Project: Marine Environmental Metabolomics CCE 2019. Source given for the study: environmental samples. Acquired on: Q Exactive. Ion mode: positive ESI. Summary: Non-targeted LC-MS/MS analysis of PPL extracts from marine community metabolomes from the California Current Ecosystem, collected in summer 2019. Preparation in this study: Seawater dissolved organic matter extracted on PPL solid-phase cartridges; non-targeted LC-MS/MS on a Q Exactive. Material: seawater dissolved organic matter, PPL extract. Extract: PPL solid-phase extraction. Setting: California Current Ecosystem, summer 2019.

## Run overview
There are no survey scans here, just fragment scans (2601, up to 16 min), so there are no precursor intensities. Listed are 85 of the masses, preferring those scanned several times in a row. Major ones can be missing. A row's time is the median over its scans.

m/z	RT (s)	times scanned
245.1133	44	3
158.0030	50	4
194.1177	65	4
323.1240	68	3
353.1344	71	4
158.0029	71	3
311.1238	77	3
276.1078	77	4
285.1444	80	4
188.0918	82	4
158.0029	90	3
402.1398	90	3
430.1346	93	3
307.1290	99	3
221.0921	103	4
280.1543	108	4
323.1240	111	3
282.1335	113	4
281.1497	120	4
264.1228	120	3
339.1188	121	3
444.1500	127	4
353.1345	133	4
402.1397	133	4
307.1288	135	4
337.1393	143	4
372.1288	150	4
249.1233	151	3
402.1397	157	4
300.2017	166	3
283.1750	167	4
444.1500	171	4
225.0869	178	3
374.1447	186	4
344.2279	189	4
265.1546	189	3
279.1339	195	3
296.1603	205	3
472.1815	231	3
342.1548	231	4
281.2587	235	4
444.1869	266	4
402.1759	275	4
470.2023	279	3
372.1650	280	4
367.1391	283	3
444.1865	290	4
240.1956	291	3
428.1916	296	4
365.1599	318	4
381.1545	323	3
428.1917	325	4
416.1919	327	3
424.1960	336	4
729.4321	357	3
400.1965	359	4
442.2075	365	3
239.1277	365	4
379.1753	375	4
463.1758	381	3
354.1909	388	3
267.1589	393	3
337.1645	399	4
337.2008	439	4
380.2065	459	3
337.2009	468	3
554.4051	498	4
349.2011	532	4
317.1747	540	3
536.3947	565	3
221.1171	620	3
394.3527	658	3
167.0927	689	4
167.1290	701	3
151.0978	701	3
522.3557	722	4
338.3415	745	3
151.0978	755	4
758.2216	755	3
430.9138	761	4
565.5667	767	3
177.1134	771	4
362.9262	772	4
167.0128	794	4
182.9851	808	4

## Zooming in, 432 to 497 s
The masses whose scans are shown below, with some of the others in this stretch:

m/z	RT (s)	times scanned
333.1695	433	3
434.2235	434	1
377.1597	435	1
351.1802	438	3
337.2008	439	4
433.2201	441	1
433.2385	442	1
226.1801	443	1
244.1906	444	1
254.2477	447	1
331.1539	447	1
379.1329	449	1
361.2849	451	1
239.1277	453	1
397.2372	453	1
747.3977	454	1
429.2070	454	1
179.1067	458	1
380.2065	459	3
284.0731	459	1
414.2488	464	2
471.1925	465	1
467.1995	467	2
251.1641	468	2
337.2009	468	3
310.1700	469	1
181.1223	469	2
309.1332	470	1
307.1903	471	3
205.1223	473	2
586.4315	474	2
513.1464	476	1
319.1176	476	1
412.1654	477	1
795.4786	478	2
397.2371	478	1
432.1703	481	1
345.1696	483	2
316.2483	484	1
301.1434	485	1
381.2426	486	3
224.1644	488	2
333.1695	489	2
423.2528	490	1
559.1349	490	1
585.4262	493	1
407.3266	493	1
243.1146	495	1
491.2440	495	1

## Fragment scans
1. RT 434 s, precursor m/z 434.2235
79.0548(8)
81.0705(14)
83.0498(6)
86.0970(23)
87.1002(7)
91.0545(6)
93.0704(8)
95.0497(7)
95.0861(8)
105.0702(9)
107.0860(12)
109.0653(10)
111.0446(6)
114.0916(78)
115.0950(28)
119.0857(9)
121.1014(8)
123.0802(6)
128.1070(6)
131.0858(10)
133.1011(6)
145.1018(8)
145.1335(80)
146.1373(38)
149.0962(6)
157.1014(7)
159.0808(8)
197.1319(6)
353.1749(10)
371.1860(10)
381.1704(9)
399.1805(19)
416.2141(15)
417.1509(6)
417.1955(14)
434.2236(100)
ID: Precursor loses H2O to 416.2141. Low-mass fragments fit 145.1335 C7H17N2O+, 114.0916 C6H12NO+, 107.0860 C8H11+, 86.0970 C5H12N+, 81.0705 C6H9+. Formula: undetermined. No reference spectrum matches.

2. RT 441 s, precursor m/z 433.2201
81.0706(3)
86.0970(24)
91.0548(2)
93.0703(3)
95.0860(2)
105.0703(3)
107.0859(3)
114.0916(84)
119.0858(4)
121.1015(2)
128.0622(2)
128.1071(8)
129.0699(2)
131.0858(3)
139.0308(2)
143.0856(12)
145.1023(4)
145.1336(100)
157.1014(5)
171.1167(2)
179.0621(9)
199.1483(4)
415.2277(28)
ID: Fragments: 145.1336 C7H17N2O+, 114.0916 C6H12NO+, 86.0970 C5H12N+. Formula only (level 4): C23H27F3N4O, [M+H]+.

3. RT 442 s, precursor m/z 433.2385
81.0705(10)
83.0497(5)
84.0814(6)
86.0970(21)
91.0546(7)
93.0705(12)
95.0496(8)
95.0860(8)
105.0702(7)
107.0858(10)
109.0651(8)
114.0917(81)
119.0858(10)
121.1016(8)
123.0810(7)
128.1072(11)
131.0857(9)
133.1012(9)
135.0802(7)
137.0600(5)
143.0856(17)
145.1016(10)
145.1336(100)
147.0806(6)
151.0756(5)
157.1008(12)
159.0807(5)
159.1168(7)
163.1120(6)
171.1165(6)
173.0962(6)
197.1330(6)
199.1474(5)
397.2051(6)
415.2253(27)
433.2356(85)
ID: Low-mass fragments fit 145.1336 C7H17N2O+, 143.0856 C11H11+, 114.0917 C6H12NO+, 93.0705 C7H9+, 86.0970 C5H12N+. Candidate ion formulas, none certain: C16H37N2O11+, score 0.13. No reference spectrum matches.

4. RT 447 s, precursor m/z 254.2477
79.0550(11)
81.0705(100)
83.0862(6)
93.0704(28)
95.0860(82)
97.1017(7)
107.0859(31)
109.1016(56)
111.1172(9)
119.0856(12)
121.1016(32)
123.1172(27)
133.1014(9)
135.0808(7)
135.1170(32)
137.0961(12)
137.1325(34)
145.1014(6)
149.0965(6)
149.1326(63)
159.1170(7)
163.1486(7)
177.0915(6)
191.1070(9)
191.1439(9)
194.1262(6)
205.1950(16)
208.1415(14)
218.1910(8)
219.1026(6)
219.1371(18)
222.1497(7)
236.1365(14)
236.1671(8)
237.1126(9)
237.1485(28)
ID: Ion formula C16H32NO+; adduct and structure open.
Ranked candidates for C16H28O [M+NH4]+:
  0.19 3-methoxy-3,7,11-trimethyldodeca-1,6,10-triene, C=CC(C)(CCC=C(C)CCC=C(C)C)OC
  0.05 1-methoxy-3,7,11-trimethyldodeca-2,6,10-triene, COCC=C(C)CCC=C(C)CCC=C(C)C
  0.76 not listed

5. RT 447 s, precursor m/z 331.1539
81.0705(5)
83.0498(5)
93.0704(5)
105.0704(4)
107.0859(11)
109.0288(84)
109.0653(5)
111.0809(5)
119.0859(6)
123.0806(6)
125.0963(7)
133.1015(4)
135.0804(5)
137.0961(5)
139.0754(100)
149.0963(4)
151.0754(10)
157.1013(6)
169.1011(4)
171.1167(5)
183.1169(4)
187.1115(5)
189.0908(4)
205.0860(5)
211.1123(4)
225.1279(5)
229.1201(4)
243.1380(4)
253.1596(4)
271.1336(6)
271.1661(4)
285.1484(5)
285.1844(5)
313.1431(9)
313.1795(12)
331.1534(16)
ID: Peaks explained: 271.1336 C17H19O3+, 151.0754 C9H11O2+, 139.0754 C8H11O2+, 125.0963 C8H13O+, 109.0288 C6H5O2+, 107.0859 C8H11+. Ion formula C19H23O5+; adduct and structure open.

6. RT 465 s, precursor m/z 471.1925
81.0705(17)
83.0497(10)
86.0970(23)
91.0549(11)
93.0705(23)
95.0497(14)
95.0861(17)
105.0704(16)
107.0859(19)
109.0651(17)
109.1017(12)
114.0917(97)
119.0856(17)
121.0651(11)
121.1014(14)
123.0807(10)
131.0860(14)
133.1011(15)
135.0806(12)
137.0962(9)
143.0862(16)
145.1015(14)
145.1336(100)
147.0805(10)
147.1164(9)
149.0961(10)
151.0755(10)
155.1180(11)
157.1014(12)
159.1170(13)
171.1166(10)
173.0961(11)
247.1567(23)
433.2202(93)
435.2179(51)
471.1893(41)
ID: Precursor loses HCl to 435.2179. Low-mass fragments fit 145.1336 C7H17N2O+, 114.0917 C6H12NO+, 107.0859 C8H11+, 93.0705 C7H9+, 86.0970 C5H12N+. Formula: undetermined. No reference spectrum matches.

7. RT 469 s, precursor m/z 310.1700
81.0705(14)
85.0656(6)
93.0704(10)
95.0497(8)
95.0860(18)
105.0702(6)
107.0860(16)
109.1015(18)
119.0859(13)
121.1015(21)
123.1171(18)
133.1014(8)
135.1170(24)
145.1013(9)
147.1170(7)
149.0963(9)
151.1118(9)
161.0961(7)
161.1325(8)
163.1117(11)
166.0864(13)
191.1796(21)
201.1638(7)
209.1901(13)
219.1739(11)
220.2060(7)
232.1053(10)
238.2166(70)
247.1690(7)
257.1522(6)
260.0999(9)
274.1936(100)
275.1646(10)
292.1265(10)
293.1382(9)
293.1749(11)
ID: Precursor loses HCl to 274.1936. Low-mass fragments fit 135.1170 C10H15+, 123.1171 C9H15+, 109.1015 C8H13+, 107.0860 C8H11+, 95.0860 C7H11+. Formula: undetermined. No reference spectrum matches.

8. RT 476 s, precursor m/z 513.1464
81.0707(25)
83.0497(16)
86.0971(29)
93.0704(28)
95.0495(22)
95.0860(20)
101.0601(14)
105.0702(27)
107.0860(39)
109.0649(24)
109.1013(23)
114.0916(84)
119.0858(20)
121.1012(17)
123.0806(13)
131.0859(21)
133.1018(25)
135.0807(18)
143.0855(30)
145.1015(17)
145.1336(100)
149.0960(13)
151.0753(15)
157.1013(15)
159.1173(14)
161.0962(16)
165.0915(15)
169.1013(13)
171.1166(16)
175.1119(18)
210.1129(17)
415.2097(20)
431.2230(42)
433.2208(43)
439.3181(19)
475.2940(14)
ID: Low-mass fragments fit 145.1336 C7H17N2O+, 143.0855 C11H11+, 114.0916 C6H12NO+, 107.0860 C8H11+, 86.0971 C5H12N+. Candidate ion formulas, none certain: C21H26BrN10O+, score 0.35. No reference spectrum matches.

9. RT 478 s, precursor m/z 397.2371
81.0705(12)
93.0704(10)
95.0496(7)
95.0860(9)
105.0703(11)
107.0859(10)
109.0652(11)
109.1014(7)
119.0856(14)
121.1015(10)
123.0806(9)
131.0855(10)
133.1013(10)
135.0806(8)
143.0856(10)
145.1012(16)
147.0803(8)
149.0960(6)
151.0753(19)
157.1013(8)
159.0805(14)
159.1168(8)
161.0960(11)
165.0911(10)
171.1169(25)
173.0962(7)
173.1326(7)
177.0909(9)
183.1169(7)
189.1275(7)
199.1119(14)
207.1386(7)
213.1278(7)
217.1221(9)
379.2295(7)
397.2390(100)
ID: Assigned ions: 171.1169 C13H15+, 151.0753 C9H11O2+, 119.0856 C9H11+. Ion formula C25H33O4+; adduct and structure open.

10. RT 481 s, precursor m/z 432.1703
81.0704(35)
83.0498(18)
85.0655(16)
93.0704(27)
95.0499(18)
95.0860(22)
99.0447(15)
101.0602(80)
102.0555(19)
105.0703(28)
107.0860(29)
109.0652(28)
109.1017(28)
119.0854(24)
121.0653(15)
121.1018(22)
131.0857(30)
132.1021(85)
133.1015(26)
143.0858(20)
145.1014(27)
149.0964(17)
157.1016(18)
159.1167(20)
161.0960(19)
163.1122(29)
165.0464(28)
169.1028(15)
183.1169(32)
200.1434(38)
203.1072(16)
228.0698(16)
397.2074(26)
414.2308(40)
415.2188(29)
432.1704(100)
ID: Low-mass fragments fit 132.1021 C6H14NO2+, 131.0857 C10H11+, 107.0860 C8H11+, 101.0602 C5H9O2+, 81.0704 C6H9+. Formula: undetermined. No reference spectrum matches.

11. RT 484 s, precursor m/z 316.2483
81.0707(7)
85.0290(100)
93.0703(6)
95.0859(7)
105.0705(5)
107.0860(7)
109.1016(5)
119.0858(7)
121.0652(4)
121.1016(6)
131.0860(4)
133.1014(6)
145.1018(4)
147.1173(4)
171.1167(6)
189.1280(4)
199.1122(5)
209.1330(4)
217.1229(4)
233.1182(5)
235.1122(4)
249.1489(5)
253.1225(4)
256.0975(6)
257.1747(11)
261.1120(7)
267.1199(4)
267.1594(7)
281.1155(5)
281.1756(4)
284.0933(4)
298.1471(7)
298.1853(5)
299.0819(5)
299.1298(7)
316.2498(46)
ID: Ion formula C17H34NO4+; adduct and structure open.

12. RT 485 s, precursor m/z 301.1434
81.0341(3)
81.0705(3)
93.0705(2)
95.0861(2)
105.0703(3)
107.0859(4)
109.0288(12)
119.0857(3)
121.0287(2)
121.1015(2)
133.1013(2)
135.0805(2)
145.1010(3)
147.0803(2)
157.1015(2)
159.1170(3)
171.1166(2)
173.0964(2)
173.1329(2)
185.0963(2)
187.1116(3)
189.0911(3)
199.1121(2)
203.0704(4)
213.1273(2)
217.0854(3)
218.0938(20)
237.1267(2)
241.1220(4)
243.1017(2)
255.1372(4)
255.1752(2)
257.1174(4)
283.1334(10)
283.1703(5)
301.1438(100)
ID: Fragment formulas: 283.1334 C18H19O3+, 109.0288 C6H5O2+. Ion formula C18H21O4+; adduct and structure open.

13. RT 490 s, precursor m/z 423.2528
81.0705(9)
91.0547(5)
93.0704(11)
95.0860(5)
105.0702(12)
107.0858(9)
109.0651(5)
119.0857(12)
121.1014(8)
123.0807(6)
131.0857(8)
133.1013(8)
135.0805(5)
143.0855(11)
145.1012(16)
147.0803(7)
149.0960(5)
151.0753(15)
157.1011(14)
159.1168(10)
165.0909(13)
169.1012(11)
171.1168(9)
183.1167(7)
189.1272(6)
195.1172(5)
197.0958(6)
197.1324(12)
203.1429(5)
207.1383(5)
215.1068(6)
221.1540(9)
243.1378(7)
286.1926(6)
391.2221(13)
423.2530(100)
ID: Ion formula C27H35O4+; adduct and structure open.

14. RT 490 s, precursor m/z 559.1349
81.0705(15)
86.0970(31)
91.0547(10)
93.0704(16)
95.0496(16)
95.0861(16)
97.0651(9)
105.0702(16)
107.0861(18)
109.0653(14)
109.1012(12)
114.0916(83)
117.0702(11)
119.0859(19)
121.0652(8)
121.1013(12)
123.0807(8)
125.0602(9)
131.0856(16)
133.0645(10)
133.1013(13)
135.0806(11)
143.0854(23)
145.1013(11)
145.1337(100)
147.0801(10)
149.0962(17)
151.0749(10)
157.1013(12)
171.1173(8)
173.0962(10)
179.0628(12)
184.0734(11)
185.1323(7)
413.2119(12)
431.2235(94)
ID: Low-mass fragments fit 145.1337 C7H17N2O+, 119.0859 C9H11+, 114.0916 C6H12NO+, 107.0861 C8H11+, 86.0970 C5H12N+. Formula: undetermined. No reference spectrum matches.

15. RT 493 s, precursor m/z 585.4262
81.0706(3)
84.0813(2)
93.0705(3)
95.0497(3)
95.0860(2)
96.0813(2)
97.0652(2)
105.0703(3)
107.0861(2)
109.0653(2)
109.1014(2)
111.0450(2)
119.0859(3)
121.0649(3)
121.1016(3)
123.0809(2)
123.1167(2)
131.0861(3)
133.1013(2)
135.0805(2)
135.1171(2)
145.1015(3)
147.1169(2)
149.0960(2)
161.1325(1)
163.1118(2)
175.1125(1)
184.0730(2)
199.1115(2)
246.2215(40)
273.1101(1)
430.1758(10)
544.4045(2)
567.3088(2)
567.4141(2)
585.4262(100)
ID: Ion formula probably C35H57N2O5+.

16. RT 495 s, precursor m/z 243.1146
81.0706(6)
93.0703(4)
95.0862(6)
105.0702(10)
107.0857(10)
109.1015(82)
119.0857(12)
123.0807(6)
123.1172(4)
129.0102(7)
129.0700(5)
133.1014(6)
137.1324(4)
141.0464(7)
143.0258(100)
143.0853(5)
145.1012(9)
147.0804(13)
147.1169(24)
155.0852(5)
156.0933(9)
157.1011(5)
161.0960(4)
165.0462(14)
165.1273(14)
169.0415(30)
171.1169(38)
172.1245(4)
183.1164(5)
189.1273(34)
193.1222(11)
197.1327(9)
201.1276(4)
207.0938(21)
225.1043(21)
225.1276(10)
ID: Precursor loses H2O to 225.1043, 2 H2O to 207.0938. Ion C13H20ClO2+, likely [M+H]+ of C13H19ClO2; structure open.

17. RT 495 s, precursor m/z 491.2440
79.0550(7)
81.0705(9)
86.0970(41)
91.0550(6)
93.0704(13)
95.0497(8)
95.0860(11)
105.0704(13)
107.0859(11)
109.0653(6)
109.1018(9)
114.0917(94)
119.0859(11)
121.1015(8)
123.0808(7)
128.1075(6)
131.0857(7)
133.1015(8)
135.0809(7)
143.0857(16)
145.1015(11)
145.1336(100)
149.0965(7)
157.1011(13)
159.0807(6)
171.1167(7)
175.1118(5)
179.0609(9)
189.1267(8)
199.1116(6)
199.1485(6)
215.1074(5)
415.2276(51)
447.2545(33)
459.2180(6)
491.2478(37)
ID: Precursor loses CO2 to 447.2545. Candidate ion formulas, none certain: C31H31N4O2+, score 0.63. The first would be C31H30N4O2 as [M+H]+. If C31H31N4O2+: peaks explained: 447.2545 C30H31N4+, 145.1336 C7H17N2O+, 143.0857 C11H11+, 114.0917 C6H12NO+, 105.0704 C8H9+, 86.0970 C5H12N+. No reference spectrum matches.

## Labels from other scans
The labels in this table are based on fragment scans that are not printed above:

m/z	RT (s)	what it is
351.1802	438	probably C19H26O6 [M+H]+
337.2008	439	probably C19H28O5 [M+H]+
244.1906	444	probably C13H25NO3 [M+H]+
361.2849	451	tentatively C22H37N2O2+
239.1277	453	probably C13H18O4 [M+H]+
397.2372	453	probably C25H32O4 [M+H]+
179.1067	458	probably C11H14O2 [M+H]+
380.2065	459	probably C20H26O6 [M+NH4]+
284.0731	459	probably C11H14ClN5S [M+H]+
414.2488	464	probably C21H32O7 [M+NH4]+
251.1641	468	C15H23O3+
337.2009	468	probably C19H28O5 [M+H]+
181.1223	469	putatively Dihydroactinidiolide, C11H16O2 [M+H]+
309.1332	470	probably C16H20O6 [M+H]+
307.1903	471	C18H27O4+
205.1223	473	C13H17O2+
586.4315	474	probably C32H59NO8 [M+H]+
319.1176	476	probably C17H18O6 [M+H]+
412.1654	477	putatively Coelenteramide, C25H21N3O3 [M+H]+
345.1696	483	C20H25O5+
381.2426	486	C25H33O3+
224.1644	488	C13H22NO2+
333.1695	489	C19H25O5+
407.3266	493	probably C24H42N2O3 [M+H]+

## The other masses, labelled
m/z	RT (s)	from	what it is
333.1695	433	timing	probably [M+H-H2O]+ of the molecule that gives 351.1802 (C19H26O6)
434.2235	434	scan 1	unknown
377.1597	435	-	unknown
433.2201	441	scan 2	probably C23H27F3N4O [M+H]+
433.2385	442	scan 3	unknown
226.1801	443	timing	probably [M+H-H2O]+ of the molecule that gives 244.1906 (C13H25NO3)
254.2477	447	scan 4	C16H32NO+
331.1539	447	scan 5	C19H23O5+
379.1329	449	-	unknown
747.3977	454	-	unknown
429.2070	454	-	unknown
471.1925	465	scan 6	unknown
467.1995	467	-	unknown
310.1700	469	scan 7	unknown
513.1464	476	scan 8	unknown
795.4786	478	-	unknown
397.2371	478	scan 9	C25H33O4+
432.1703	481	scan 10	unknown
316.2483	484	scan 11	C17H34NO4+
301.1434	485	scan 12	C18H21O4+
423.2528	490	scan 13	C27H35O4+
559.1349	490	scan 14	unknown
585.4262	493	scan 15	tentatively C35H57N2O5+
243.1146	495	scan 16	probably C13H19ClO2 [M+H]+
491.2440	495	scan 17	unknown

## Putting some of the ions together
- At 438 s, 2 masses probably come from one molecule, C19H26O6: 351.1802 [M+H]+ and 333.1695 [M+H-H2O]+.
- At 444 s, 2 masses probably come from one molecule, C13H25NO3: 244.1906 [M+H]+ and 226.1801 [M+H-H2O]+.